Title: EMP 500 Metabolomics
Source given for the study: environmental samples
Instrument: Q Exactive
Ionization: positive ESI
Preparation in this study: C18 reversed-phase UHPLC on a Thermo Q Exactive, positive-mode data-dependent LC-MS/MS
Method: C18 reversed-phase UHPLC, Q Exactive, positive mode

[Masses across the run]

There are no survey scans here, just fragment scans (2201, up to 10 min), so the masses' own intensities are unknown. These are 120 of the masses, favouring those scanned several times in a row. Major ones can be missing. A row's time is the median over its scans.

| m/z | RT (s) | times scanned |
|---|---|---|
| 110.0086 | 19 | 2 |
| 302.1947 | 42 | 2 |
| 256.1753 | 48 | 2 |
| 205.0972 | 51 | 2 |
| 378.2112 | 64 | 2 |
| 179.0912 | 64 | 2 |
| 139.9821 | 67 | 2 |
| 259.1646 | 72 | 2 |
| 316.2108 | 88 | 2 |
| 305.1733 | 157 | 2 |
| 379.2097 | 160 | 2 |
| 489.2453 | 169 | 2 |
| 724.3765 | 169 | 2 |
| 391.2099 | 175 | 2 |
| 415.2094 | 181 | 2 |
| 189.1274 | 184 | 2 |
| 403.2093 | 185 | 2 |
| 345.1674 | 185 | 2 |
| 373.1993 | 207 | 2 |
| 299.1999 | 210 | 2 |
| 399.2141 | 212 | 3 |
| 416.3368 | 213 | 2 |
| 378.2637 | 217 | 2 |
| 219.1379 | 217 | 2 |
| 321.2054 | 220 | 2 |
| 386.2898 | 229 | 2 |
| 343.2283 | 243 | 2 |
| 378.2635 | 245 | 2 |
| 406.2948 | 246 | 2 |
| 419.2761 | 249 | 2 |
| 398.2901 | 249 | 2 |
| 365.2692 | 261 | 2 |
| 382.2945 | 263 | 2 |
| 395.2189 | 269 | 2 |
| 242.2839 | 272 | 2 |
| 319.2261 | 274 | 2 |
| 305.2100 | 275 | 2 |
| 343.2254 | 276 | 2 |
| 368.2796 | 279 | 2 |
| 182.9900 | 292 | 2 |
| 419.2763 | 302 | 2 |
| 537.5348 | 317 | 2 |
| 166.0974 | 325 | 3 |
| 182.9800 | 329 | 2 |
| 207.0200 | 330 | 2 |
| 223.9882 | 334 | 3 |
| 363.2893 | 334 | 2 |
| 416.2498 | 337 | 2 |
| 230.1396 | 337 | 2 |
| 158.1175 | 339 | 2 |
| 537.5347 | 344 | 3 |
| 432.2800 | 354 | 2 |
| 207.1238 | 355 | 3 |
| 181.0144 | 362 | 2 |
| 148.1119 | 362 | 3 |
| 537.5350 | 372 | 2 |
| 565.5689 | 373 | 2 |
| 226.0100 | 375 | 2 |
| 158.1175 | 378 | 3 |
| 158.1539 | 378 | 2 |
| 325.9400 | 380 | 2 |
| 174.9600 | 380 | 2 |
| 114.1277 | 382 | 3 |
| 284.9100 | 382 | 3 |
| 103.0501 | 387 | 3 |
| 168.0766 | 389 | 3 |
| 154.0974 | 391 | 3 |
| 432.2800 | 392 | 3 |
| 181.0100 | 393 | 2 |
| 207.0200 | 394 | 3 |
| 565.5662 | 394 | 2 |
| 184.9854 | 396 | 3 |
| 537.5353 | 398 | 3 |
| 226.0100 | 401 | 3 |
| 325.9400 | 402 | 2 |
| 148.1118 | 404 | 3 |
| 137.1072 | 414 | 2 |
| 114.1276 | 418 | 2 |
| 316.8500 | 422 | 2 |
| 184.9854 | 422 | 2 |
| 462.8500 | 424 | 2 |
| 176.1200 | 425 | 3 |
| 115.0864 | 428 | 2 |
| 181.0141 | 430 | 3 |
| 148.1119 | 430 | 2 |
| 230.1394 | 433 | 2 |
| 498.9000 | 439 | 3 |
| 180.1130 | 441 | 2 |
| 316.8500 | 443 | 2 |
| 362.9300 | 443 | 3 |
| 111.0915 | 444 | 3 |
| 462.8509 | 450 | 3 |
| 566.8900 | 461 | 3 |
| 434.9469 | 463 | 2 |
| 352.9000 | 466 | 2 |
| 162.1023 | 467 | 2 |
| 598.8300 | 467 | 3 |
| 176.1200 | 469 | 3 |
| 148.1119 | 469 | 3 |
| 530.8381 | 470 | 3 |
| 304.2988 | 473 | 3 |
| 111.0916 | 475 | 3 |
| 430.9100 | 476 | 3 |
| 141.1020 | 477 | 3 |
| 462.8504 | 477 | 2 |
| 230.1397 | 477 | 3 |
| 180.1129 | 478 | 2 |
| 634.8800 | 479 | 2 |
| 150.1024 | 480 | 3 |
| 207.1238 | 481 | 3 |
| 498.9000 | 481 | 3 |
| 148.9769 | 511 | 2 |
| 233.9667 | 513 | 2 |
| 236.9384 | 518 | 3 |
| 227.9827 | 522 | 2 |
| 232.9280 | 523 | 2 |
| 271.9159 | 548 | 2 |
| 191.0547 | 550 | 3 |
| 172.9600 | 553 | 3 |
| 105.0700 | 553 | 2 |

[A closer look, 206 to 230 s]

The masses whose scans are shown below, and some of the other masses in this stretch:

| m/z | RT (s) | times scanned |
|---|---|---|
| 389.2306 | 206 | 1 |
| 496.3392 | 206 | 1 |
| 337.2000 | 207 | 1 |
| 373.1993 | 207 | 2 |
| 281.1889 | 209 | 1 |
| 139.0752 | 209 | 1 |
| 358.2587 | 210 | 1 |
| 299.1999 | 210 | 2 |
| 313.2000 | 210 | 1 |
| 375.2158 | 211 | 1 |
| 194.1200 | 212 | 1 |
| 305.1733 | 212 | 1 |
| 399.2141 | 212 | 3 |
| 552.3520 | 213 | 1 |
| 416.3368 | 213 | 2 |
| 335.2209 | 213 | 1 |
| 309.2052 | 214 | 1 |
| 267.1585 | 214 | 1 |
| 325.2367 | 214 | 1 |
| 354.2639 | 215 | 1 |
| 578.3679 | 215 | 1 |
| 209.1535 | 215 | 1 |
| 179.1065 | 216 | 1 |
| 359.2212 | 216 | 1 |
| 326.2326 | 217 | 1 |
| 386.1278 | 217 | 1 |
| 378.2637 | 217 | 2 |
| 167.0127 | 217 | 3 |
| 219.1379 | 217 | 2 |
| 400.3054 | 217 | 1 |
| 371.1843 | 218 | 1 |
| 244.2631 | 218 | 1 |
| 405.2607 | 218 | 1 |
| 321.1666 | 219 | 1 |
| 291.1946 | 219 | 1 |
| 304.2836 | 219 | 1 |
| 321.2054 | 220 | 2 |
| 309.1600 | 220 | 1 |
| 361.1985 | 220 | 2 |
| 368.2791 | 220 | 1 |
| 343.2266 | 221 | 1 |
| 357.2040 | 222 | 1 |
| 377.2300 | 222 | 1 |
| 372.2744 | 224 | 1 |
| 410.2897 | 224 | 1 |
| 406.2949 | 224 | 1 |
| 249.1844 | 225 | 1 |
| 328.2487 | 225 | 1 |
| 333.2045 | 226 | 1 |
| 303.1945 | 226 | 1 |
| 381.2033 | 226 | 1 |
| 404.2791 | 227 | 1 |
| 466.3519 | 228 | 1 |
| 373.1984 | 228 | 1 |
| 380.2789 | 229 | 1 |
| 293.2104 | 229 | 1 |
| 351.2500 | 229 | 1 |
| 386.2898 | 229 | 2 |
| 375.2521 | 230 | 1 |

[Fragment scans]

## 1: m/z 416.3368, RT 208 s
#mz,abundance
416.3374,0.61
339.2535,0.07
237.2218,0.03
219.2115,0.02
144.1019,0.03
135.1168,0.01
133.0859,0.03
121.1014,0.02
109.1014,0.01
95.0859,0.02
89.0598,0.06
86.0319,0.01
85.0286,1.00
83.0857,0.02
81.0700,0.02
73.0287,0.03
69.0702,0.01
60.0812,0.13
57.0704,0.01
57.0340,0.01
Lipid: CAR 16:0;O (C23H45NO5, [M+H]+).
Fragment ions:
- 60.0812 = C3H10N+
- 85.0286 = C4H5O2+
- 339.2535 = C20H35O4+
- 416.3374 = C23H46NO5+ (precursor)

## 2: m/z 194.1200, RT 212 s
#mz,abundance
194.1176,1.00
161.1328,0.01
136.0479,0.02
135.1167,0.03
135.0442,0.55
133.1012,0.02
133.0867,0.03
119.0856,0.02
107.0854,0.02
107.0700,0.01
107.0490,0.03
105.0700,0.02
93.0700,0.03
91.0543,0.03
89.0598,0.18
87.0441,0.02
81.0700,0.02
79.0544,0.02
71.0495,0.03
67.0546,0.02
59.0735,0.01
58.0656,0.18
Likely formula C11H15NO2 ([M+H]+, ion C11H16NO2+).
Candidates for C11H15NO2 [M+H]+, with the chance of each:
- Butyl 4-aminobenzoate, CCCCOC(=O)c1ccc(N)cc1 0.20
- pentyl pyridine-4-carboxylate, CCCCCOC(=O)c1ccncc1 0.04
- not listed 0.76
Fragment ions:
- 58.0656 = C3H8N+
- 71.0495 = C4H7O+
- 81.0700 = C6H9+
- 91.0543 = C7H7+
- 93.0700 = C7H9+
- 105.0700 = C8H9+
- 107.0490 = C7H7O+
- 135.0442 = C8H7O2+
- 135.1167 = C10H15+
- 194.1176 = C11H16NO2+ (precursor)

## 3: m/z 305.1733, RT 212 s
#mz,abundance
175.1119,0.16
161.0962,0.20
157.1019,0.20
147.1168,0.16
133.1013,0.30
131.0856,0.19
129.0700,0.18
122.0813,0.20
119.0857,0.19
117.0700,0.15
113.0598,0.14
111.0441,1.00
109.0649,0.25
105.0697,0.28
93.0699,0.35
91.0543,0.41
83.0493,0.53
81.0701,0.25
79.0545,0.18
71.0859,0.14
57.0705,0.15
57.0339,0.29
Ion formula probably C18H25O4+.
Fragment ions:
- 57.0339 = C3H5O+
- 57.0705 = C4H9+
- 71.0859 = C5H11+
- 79.0545 = C6H7+
- 81.0701 = C6H9+
- 83.0493 = C5H7O+
- 91.0543 = C7H7+
- 93.0699 = C7H9+
- 105.0697 = C8H9+
- 109.0649 = C7H9O+
- 111.0441 = C6H7O2+
- 113.0598 = C6H9O2+
- 117.0700 = C9H9+
- 119.0857 = C9H11+
- 129.0700 = C10H9+
- 131.0856 = C10H11+
- 133.1013 = C10H13+
- 147.1168 = C11H15+
- 157.1019 = C12H13+
- 161.0962 = C11H13O+
- 175.1119 = C12H15O+

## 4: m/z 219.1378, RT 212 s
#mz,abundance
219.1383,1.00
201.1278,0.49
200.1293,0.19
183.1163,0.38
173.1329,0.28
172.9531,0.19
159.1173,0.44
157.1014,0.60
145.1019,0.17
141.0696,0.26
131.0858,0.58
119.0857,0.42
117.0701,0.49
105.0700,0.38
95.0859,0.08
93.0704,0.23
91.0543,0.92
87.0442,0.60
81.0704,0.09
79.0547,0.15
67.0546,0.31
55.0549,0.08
Ion formula C14H19O2+; adduct and structure open.
Fragment ions:
- 55.0549 = C4H7+
- 67.0546 = C5H7+
- 79.0547 = C6H7+
- 81.0704 = C6H9+
- 87.0442 = C4H7O2+
- 91.0543 = C7H7+
- 93.0704 = C7H9+
- 95.0859 = C7H11+
- 105.0700 = C8H9+
- 117.0701 = C9H9+
- 119.0857 = C9H11+
- 131.0858 = C10H11+
- 141.0696 = C11H9+
- 145.1019 = C11H13+
- 157.1014 = C12H13+
- 159.1173 = C12H15+
- 173.1329 = C13H17+
- 183.1163 = C14H15+
- 201.1278 = C14H17O+
- 219.1383 = C14H19O2+ (precursor)

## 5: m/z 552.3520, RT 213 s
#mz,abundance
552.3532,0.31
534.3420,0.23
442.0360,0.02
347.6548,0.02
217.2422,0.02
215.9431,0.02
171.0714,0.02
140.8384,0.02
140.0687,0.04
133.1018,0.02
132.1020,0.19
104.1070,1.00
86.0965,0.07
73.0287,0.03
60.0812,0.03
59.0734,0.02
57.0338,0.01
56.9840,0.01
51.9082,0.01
Ion C30H50NO8+; neutral C30H49NO8, RDBE 7; structure open.
Fragment ions:
- 86.0965 = C5H12N+
- 104.1070 = C5H14NO+
- 132.1020 = C6H14NO2+
- 534.3420 = C30H48NO7+
- 552.3532 = C30H50NO8+ (precursor)

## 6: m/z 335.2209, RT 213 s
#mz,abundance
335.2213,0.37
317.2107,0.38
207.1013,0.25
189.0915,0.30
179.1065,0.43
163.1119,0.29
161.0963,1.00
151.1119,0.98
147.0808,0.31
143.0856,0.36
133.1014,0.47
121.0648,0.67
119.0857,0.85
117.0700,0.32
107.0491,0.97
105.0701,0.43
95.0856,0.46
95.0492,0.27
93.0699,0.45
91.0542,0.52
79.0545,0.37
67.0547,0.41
Ion formula C20H31O4+; adduct and structure open.
Fragment ions:
- 67.0547 = C5H7+
- 79.0545 = C6H7+
- 91.0542 = C7H7+
- 93.0699 = C7H9+
- 95.0492 = C6H7O+
- 95.0856 = C7H11+
- 105.0701 = C8H9+
- 107.0491 = C7H7O+
- 117.0700 = C9H9+
- 119.0857 = C9H11+
- 121.0648 = C8H9O+
- 133.1014 = C10H13+
- 143.0856 = C11H11+
- 147.0808 = C10H11O+
- 151.1119 = C10H15O+
- 161.0963 = C11H13O+
- 163.1119 = C11H15O+
- 179.1065 = C11H15O2+
- 189.0915 = C12H13O2+
- 207.1013 = C12H15O3+
- 317.2107 = C20H29O3+
- 335.2213 = C20H31O4+ (precursor)

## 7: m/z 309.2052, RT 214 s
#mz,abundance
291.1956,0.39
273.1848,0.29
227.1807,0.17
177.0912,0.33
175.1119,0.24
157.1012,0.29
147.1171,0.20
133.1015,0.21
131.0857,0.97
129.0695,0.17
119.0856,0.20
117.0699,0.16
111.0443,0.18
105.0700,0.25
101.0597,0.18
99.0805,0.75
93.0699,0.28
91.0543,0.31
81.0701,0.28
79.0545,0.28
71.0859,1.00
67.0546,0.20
Ion formula C18H29O4+; adduct and structure open.
Candidates for C18H30O5 [M+H-H2O]+, with the chance of each:
- CCCCCC(=O)CCC1C(O)CC(O)C1CC=CCC(=O)O 0.22
- not listed 0.78
Fragment ions:
- 67.0546 = C5H7+
- 71.0859 = C5H11+
- 79.0545 = C6H7+
- 81.0701 = C6H9+
- 91.0543 = C7H7+
- 93.0699 = C7H9+
- 99.0805 = C6H11O+
- 101.0597 = C5H9O2+
- 105.0700 = C8H9+
- 111.0443 = C6H7O2+
- 117.0699 = C9H9+
- 119.0856 = C9H11+
- 129.0695 = C10H9+
- 131.0857 = C10H11+
- 133.1015 = C10H13+
- 147.1171 = C11H15+
- 157.1012 = C12H13+
- 175.1119 = C12H15O+
- 177.0912 = C11H13O2+
- 273.1848 = C18H25O2+
- 291.1956 = C18H27O3+

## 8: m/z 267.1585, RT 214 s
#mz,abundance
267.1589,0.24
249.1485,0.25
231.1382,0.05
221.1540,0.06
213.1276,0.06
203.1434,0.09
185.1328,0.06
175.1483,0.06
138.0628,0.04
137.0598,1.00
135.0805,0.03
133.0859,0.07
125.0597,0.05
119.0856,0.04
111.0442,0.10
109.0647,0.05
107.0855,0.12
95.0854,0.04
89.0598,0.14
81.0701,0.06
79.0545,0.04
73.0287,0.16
Ion formula C15H23O4+; adduct and structure open.
Fragment ions:
- 73.0287 = C3H5O2+
- 79.0545 = C6H7+
- 81.0701 = C6H9+
- 107.0855 = C8H11+
- 109.0647 = C7H9O+
- 111.0442 = C6H7O2+
- 125.0597 = C7H9O2+
- 137.0598 = C8H9O2+
- 175.1483 = C13H19+
- 185.1328 = C14H17+
- 203.1434 = C14H19O+
- 213.1276 = C15H17O+
- 221.1540 = C14H21O2+
- 231.1382 = C15H19O2+
- 249.1485 = C15H21O3+
- 267.1589 = C15H23O4+ (precursor)

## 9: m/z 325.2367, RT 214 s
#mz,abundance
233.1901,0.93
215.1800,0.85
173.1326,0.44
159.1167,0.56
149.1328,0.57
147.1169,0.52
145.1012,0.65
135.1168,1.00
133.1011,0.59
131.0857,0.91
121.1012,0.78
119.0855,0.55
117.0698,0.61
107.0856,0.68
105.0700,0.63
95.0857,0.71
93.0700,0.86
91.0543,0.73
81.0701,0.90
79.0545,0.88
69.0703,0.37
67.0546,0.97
Probably MG 16:3, C19H32O4, as [M+H]+.
Fragment ions:
- 67.0546 = C5H7+
- 69.0703 = C5H9+
- 79.0545 = C6H7+
- 81.0701 = C6H9+
- 91.0543 = C7H7+
- 93.0700 = C7H9+
- 95.0857 = C7H11+
- 105.0700 = C8H9+
- 107.0856 = C8H11+
- 117.0698 = C9H9+
- 119.0855 = C9H11+
- 121.1012 = C9H13+
- 131.0857 = C10H11+
- 133.1011 = C10H13+
- 135.1168 = C10H15+
- 145.1012 = C11H13+
- 147.1169 = C11H15+
- 149.1328 = C11H17+
- 159.1167 = C12H15+
- 173.1326 = C13H17+
- 215.1800 = C16H23+
- 233.1901 = C16H25O+

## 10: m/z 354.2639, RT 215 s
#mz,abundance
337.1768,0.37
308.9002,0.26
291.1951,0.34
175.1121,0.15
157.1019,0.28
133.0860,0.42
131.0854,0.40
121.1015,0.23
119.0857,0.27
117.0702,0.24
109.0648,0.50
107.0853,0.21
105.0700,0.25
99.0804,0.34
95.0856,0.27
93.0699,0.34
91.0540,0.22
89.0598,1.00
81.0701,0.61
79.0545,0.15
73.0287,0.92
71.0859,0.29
Likely formula C20H32O4 ([M+NH4]+, ion C20H36NO4+).
Fragment ions:
- 71.0859 = C5H11+
- 73.0287 = C3H5O2+
- 79.0545 = C6H7+
- 81.0701 = C6H9+
- 91.0540 = C7H7+
- 93.0699 = C7H9+
- 95.0856 = C7H11+
- 99.0804 = C6H11O+
- 105.0700 = C8H9+
- 107.0853 = C8H11+
- 109.0648 = C7H9O+
- 117.0702 = C9H9+
- 119.0857 = C9H11+
- 121.1015 = C9H13+
- 131.0854 = C10H11+
- 157.1019 = C12H13+
- 175.1121 = C12H15O+
- 291.1951 = C18H27O3+

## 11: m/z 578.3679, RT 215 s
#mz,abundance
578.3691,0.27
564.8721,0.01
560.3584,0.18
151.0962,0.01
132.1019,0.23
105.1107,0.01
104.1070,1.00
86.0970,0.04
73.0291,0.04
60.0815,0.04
Ion formula probably C32H52NO8+.
Fragment ions:
- 86.0970 = C5H12N+
- 104.1070 = C5H14NO+
- 132.1019 = C6H14NO2+
- 560.3584 = C32H50NO7+
- 578.3691 = C32H52NO8+ (precursor)

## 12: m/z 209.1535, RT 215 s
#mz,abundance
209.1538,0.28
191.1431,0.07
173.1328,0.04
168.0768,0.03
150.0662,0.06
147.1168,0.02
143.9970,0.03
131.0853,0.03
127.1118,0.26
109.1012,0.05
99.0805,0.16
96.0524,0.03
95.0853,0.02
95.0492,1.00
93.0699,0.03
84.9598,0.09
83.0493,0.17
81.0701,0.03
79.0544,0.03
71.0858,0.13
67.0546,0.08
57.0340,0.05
Ion formula C13H21O2+; adduct and structure open.
Fragment ions:
- 57.0340 = C3H5O+
- 67.0546 = C5H7+
- 71.0858 = C5H11+
- 83.0493 = C5H7O+
- 95.0492 = C6H7O+
- 99.0805 = C6H11O+
- 109.1012 = C8H13+
- 127.1118 = C8H15O+
- 173.1328 = C13H17+
- 191.1431 = C13H19O+
- 209.1538 = C13H21O2+ (precursor)

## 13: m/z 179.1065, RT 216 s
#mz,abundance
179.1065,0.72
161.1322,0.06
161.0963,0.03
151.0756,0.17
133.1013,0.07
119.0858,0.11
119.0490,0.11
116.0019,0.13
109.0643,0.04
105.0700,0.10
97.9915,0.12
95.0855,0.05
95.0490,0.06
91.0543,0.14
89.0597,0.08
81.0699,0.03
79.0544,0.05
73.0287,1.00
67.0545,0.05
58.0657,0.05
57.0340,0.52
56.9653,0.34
Likely formula C11H14O2 ([M+H]+, ion C11H15O2+).
Fragment ions:
- 57.0340 = C3H5O+
- 67.0545 = C5H7+
- 73.0287 = C3H5O2+
- 79.0544 = C6H7+
- 91.0543 = C7H7+
- 95.0490 = C6H7O+
- 95.0855 = C7H11+
- 105.0700 = C8H9+
- 119.0490 = C8H7O+
- 119.0858 = C9H11+
- 133.1013 = C10H13+
- 151.0756 = C9H11O2+
- 179.1065 = C11H15O2+ (precursor)

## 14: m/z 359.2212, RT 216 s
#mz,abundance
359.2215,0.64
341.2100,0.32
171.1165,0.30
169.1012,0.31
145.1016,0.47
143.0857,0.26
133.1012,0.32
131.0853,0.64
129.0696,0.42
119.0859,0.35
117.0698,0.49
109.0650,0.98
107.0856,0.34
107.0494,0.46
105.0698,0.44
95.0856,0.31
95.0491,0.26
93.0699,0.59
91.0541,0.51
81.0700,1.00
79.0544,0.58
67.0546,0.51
Likely formula C22H30O4 ([M+H]+, ion C22H31O4+).
Candidates for C22H30O4 [M+H]+, with the chance of each:
- Canrenoic acid, CC12CCC(=O)C=C1C=CC1C2CCC2(C)C1CCC2(O)CCC(=O)O 0.19
- not listed 0.81
Fragment ions:
- 67.0546 = C5H7+
- 79.0544 = C6H7+
- 81.0700 = C6H9+
- 91.0541 = C7H7+
- 93.0699 = C7H9+
- 95.0491 = C6H7O+
- 95.0856 = C7H11+
- 105.0698 = C8H9+
- 107.0494 = C7H7O+
- 107.0856 = C8H11+
- 109.0650 = C7H9O+
- 117.0698 = C9H9+
- 119.0859 = C9H11+
- 129.0696 = C10H9+
- 131.0853 = C10H11+
- 133.1012 = C10H13+
- 143.0857 = C11H11+
- 145.1016 = C11H13+
- 169.1012 = C13H13+
- 171.1165 = C13H15+
- 341.2100 = C22H29O3+
- 359.2215 = C22H31O4+ (precursor)

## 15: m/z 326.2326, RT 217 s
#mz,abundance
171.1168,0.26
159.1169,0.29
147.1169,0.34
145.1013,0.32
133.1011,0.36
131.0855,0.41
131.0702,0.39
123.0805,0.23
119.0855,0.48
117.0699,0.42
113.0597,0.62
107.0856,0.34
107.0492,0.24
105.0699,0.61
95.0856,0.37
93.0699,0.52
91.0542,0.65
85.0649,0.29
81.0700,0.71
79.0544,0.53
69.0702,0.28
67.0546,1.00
Ion formula C18H32NO4+; adduct and structure open.
Fragment ions:
- 67.0546 = C5H7+
- 69.0702 = C5H9+
- 79.0544 = C6H7+
- 81.0700 = C6H9+
- 85.0649 = C5H9O+
- 91.0542 = C7H7+
- 93.0699 = C7H9+
- 95.0856 = C7H11+
- 105.0699 = C8H9+
- 107.0492 = C7H7O+
- 107.0856 = C8H11+
- 113.0597 = C6H9O2+
- 117.0699 = C9H9+
- 119.0855 = C9H11+
- 123.0805 = C8H11O+
- 131.0702 = C6H11O3+
- 131.0855 = C10H11+
- 133.1011 = C10H13+
- 145.1013 = C11H13+
- 147.1169 = C11H15+
- 159.1169 = C12H15+
- 171.1168 = C13H15+

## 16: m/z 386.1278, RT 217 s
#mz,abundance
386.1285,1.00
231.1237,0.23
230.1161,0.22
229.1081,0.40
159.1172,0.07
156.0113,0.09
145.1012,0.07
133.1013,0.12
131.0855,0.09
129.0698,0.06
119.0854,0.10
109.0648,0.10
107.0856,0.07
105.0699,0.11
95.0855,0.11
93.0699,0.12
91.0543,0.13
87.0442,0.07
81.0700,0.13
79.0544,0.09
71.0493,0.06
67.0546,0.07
Likely formula C18H19N5O3S ([M+H]+, ion C18H20N5O3S+). A better scan would help confirm this.
Fragment ions:
- 67.0546 = C5H7+
- 71.0493 = C4H7O+
- 79.0544 = C6H7+
- 81.0700 = C6H9+
- 87.0442 = C4H7O2+
- 91.0543 = C7H7+
- 93.0699 = C7H9+
- 95.0855 = C7H11+
- 105.0699 = C8H9+
- 107.0856 = C8H11+
- 109.0648 = C7H9O+
- 119.0854 = C9H11+
- 129.0698 = C10H9+
- 131.0855 = C10H11+
- 133.1013 = C10H13+
- 145.1012 = C11H13+
- 156.0113 = C6H6NO2S+
- 159.1172 = C12H15+
- 229.1081 = C12H13N4O+
- 230.1161 = C12H14N4O+•
- 231.1237 = C12H15N4O+
- 386.1285 = C18H20N5O3S+ (precursor)

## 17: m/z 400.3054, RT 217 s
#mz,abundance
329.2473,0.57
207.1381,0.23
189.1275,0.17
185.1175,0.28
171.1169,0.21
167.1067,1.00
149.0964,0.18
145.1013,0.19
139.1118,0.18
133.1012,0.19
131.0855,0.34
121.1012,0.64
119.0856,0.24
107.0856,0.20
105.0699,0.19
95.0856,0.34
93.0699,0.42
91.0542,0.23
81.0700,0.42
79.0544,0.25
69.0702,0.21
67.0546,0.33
A weak lead: FA 22:3;O3, C22H38O5, [M+NH4]+.
Fragment ions:
- 67.0546 = C5H7+
- 69.0702 = C5H9+
- 79.0544 = C6H7+
- 81.0700 = C6H9+
- 91.0542 = C7H7+
- 93.0699 = C7H9+
- 95.0856 = C7H11+
- 105.0699 = C8H9+
- 107.0856 = C8H11+
- 119.0856 = C9H11+
- 121.1012 = C9H13+
- 131.0855 = C10H11+
- 133.1012 = C10H13+
- 139.1118 = C9H15O+
- 145.1013 = C11H13+
- 149.0964 = C10H13O+
- 167.1067 = C10H15O2+
- 171.1169 = C13H15+
- 185.1175 = C10H17O3+
- 189.1275 = C13H17O+
- 207.1381 = C13H19O2+
- 329.2473 = C22H33O2+

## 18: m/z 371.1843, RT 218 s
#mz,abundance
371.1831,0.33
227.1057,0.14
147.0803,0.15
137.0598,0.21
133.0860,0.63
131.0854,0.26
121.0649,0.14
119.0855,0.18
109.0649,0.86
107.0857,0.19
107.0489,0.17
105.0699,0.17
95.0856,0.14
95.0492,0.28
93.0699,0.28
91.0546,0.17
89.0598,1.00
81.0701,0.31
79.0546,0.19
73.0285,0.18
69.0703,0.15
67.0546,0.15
Ion formula C22H27O5+; adduct and structure open.
Fragment ions:
- 67.0546 = C5H7+
- 69.0703 = C5H9+
- 73.0285 = C3H5O2+
- 79.0546 = C6H7+
- 81.0701 = C6H9+
- 91.0546 = C7H7+
- 93.0699 = C7H9+
- 95.0492 = C6H7O+
- 95.0856 = C7H11+
- 105.0699 = C8H9+
- 107.0489 = C7H7O+
- 107.0857 = C8H11+
- 109.0649 = C7H9O+
- 119.0855 = C9H11+
- 121.0649 = C8H9O+
- 131.0854 = C10H11+
- 137.0598 = C8H9O2+
- 147.0803 = C10H11O+
- 227.1057 = C15H15O2+
- 371.1831 = C22H27O5+ (precursor)

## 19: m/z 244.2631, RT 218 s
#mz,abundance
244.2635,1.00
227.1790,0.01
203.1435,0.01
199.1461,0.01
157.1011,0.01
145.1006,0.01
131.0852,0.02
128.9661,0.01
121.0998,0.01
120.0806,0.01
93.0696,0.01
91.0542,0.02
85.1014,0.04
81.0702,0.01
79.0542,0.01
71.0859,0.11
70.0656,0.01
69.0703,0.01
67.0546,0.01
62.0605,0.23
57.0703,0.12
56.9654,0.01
Likely formula C15H33NO ([M+H]+, ion C15H34NO+).
Candidates for C15H33NO [M+H]+, with the chance of each:
- 2-(tridecan-2-ylamino)ethanol, CCCCCCCCCCCC(C)NCCO 0.15
- not listed 0.85
Fragment ions:
- 57.0703 = C4H9+
- 62.0605 = C2H8NO+
- 69.0703 = C5H9+
- 70.0656 = C4H8N+
- 71.0859 = C5H11+
- 81.0702 = C6H9+
- 85.1014 = C6H13+
- 244.2635 = C15H34NO+ (precursor)

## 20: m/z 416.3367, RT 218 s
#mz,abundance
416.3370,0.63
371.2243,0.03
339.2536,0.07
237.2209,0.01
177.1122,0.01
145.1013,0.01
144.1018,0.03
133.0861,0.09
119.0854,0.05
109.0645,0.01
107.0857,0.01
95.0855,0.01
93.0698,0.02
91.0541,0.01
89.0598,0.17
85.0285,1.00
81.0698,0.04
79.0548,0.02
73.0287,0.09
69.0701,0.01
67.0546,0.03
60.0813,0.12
Fragments are those of a acylcarnitine. Mass fits CAR 16:0;O, C23H45NO5, as [M+H]+.
Fragment ions:
- 60.0813 = C3H10N+
- 73.0287 = C3H5O2+
- 85.0285 = C4H5O2+
- 119.0854 = C9H11+
- 339.2536 = C20H35O4+
- 416.3370 = C23H46NO5+ (precursor)

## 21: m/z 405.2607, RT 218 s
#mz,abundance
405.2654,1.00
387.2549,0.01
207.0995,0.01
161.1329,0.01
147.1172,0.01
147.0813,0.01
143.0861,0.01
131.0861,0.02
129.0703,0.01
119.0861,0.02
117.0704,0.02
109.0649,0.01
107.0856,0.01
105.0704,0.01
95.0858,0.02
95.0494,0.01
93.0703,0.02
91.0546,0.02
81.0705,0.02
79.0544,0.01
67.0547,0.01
Appears at about the same time as scan 17, and together they fit one molecule, C22H38O5, as [M+NH4]+ there and [M+Na]+ here. Without that clue: C24H37O5+ fits the precursor's mass; [M+H]+ of C24H36O5. Structure not assigned.
Fragment ions:
- 67.0547 = C5H7+
- 79.0544 = C6H7+
- 81.0705 = C6H9+
- 91.0546 = C7H7+
- 93.0703 = C7H9+
- 95.0494 = C6H7O+
- 95.0858 = C7H11+
- 105.0704 = C8H9+
- 107.0856 = C8H11+
- 109.0649 = C7H9O+
- 117.0704 = C9H9+
- 119.0861 = C9H11+
- 129.0703 = C10H9+
- 131.0861 = C10H11+
- 143.0861 = C11H11+
- 147.0813 = C10H11O+
- 147.1172 = C11H15+
- 161.1329 = C12H17+
- 387.2549 = C24H35O4+
- 405.2654 = C24H37O5+ (precursor)

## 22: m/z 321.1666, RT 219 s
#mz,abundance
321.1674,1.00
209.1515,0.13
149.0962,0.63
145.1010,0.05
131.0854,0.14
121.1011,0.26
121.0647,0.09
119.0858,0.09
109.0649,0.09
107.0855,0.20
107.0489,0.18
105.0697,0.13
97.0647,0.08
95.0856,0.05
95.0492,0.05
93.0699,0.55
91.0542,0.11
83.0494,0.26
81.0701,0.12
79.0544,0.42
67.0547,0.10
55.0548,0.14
Likely formula C16H26O5 ([M+Na]+, ion C16H26NaO5+).
Fragment ions:
- 55.0548 = C4H7+
- 67.0547 = C5H7+
- 79.0544 = C6H7+
- 81.0701 = C6H9+
- 83.0494 = C5H7O+
- 91.0542 = C7H7+
- 93.0699 = C7H9+
- 95.0492 = C6H7O+
- 95.0856 = C7H11+
- 97.0647 = C6H9O+
- 105.0697 = C8H9+
- 107.0489 = C7H7O+
- 107.0855 = C8H11+
- 109.0649 = C7H9O+
- 119.0858 = C9H11+
- 121.0647 = C8H9O+
- 121.1011 = C9H13+
- 131.0854 = C10H11+
- 145.1010 = C11H13+
- 149.0962 = C10H13O+
- 209.1515 = C11H22NaO2+
- 321.1674 = C16H26NaO5+ (precursor)

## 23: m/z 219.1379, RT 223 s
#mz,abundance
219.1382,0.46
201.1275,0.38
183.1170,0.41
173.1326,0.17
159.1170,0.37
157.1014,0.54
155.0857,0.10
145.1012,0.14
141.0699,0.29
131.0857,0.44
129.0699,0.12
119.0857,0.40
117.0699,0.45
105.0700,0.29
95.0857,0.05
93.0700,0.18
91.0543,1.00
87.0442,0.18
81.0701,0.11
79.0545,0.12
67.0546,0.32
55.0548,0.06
Ion formula C14H19O2+; adduct and structure open.
Fragment ions:
- 55.0548 = C4H7+
- 67.0546 = C5H7+
- 79.0545 = C6H7+
- 81.0701 = C6H9+
- 87.0442 = C4H7O2+
- 91.0543 = C7H7+
- 93.0700 = C7H9+
- 95.0857 = C7H11+
- 105.0700 = C8H9+
- 117.0699 = C9H9+
- 119.0857 = C9H11+
- 129.0699 = C10H9+
- 131.0857 = C10H11+
- 141.0699 = C11H9+
- 145.1012 = C11H13+
- 155.0857 = C12H11+
- 157.1014 = C12H13+
- 159.1170 = C12H15+
- 173.1326 = C13H17+
- 183.1170 = C14H15+
- 201.1275 = C14H17O+
- 219.1382 = C14H19O2+ (precursor)

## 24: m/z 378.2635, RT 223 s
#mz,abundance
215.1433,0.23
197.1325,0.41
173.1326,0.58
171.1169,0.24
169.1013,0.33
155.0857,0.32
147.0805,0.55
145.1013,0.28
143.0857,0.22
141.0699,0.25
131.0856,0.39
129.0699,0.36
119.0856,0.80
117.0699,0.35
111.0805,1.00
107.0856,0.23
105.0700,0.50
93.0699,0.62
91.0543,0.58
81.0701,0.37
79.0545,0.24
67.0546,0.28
Ion formula C22H36NO4+; adduct and structure open.
Fragment ions:
- 67.0546 = C5H7+
- 79.0545 = C6H7+
- 81.0701 = C6H9+
- 91.0543 = C7H7+
- 93.0699 = C7H9+
- 105.0700 = C8H9+
- 107.0856 = C8H11+
- 111.0805 = C7H11O+
- 117.0699 = C9H9+
- 119.0856 = C9H11+
- 129.0699 = C10H9+
- 131.0856 = C10H11+
- 141.0699 = C11H9+
- 143.0857 = C11H11+
- 145.1013 = C11H13+
- 147.0805 = C10H11O+
- 155.0857 = C12H11+
- 169.1013 = C13H13+
- 171.1169 = C13H15+
- 173.1326 = C13H17+
- 197.1325 = C15H17+
- 215.1433 = C15H19O+

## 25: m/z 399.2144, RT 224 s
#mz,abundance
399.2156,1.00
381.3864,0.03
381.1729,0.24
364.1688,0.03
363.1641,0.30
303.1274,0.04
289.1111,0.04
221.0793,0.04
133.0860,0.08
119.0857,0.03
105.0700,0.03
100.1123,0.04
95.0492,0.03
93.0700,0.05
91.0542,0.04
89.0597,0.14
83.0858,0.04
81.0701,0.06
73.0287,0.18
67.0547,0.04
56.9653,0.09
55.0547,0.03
Ion formula probably C22H32NaO5+. A better scan would help confirm this.
Fragment ions:
- 55.0547 = C4H7+
- 67.0547 = C5H7+
- 73.0287 = C3H5O2+
- 81.0701 = C6H9+
- 83.0858 = C6H11+
- 91.0542 = C7H7+
- 93.0700 = C7H9+
- 95.0492 = C6H7O+
- 105.0700 = C8H9+
- 119.0857 = C9H11+
- 221.0793 = C10H14NaO4+
- 399.2156 = C22H32NaO5+ (precursor)

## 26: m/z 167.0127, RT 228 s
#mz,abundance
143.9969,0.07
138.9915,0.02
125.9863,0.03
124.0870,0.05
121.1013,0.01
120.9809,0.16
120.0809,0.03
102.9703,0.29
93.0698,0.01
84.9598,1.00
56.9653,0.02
Likely inorganic or metal-containing ion.

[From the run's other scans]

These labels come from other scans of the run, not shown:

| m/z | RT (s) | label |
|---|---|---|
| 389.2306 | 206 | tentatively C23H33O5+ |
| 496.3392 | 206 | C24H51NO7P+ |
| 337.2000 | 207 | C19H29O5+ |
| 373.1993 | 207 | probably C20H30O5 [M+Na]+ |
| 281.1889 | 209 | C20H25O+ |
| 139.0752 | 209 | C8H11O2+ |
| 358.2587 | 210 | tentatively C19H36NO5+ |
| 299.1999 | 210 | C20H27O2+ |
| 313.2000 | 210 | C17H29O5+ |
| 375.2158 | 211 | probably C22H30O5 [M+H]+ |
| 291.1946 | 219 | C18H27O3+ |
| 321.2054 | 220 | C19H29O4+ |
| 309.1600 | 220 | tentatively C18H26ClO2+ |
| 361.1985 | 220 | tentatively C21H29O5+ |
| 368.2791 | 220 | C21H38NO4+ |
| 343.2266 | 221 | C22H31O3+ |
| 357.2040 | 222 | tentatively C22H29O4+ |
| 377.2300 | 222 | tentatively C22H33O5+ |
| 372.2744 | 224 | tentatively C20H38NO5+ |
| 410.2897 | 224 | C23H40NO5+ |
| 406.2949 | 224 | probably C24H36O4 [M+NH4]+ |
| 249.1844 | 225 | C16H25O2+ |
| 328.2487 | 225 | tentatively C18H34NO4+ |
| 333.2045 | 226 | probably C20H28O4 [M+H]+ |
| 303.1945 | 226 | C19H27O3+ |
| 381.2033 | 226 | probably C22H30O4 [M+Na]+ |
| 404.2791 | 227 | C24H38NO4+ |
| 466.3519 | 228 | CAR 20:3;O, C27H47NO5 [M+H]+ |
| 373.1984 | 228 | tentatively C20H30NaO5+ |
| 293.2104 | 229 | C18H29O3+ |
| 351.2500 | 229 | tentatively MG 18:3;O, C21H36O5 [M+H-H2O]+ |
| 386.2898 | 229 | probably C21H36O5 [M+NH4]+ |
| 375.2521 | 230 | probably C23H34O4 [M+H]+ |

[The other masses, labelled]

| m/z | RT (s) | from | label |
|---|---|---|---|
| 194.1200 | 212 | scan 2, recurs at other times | probably C11H15NO2 [M+H]+ (perhaps background, or a peak's tail) |
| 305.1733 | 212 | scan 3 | tentatively C18H25O4+ |
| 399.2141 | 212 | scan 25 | tentatively C22H32NaO5+ |
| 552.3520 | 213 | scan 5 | C30H50NO8+ |
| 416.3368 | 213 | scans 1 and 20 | CAR 16:0;O, C23H45NO5 [M+H]+ |
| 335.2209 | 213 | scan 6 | C20H31O4+ |
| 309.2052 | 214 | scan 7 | C18H29O4+ |
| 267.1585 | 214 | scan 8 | C15H23O4+ |
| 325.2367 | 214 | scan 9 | likely MG 16:3, C19H32O4 [M+H]+ |
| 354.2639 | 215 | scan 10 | probably C20H32O4 [M+NH4]+ |
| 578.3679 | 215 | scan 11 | tentatively C32H52NO8+ |
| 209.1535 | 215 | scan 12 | C13H21O2+ |
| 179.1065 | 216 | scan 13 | probably C11H14O2 [M+H]+ |
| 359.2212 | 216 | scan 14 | probably C22H30O4 [M+H]+ |
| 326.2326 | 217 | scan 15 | C18H32NO4+ |
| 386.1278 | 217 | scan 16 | probably C18H19N5O3S [M+H]+ |
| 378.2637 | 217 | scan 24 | C22H36NO4+ |
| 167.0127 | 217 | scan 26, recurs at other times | probably an inorganic or metal-containing ion (perhaps background, or a peak's tail) |
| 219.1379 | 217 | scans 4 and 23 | C14H19O2+ |
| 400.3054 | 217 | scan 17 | tentatively FA 22:3;O3, C22H38O5 [M+NH4]+ |
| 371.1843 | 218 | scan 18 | C22H27O5+ |
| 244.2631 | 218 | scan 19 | probably C15H33NO [M+H]+ |
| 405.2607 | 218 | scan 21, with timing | probably C24H36O5 [M+H]+, though it may just be [M+Na]+ of the molecule that gives 400.3054 (tentatively FA 22:3;O3) |
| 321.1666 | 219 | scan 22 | probably C16H26O5 [M+Na]+ |
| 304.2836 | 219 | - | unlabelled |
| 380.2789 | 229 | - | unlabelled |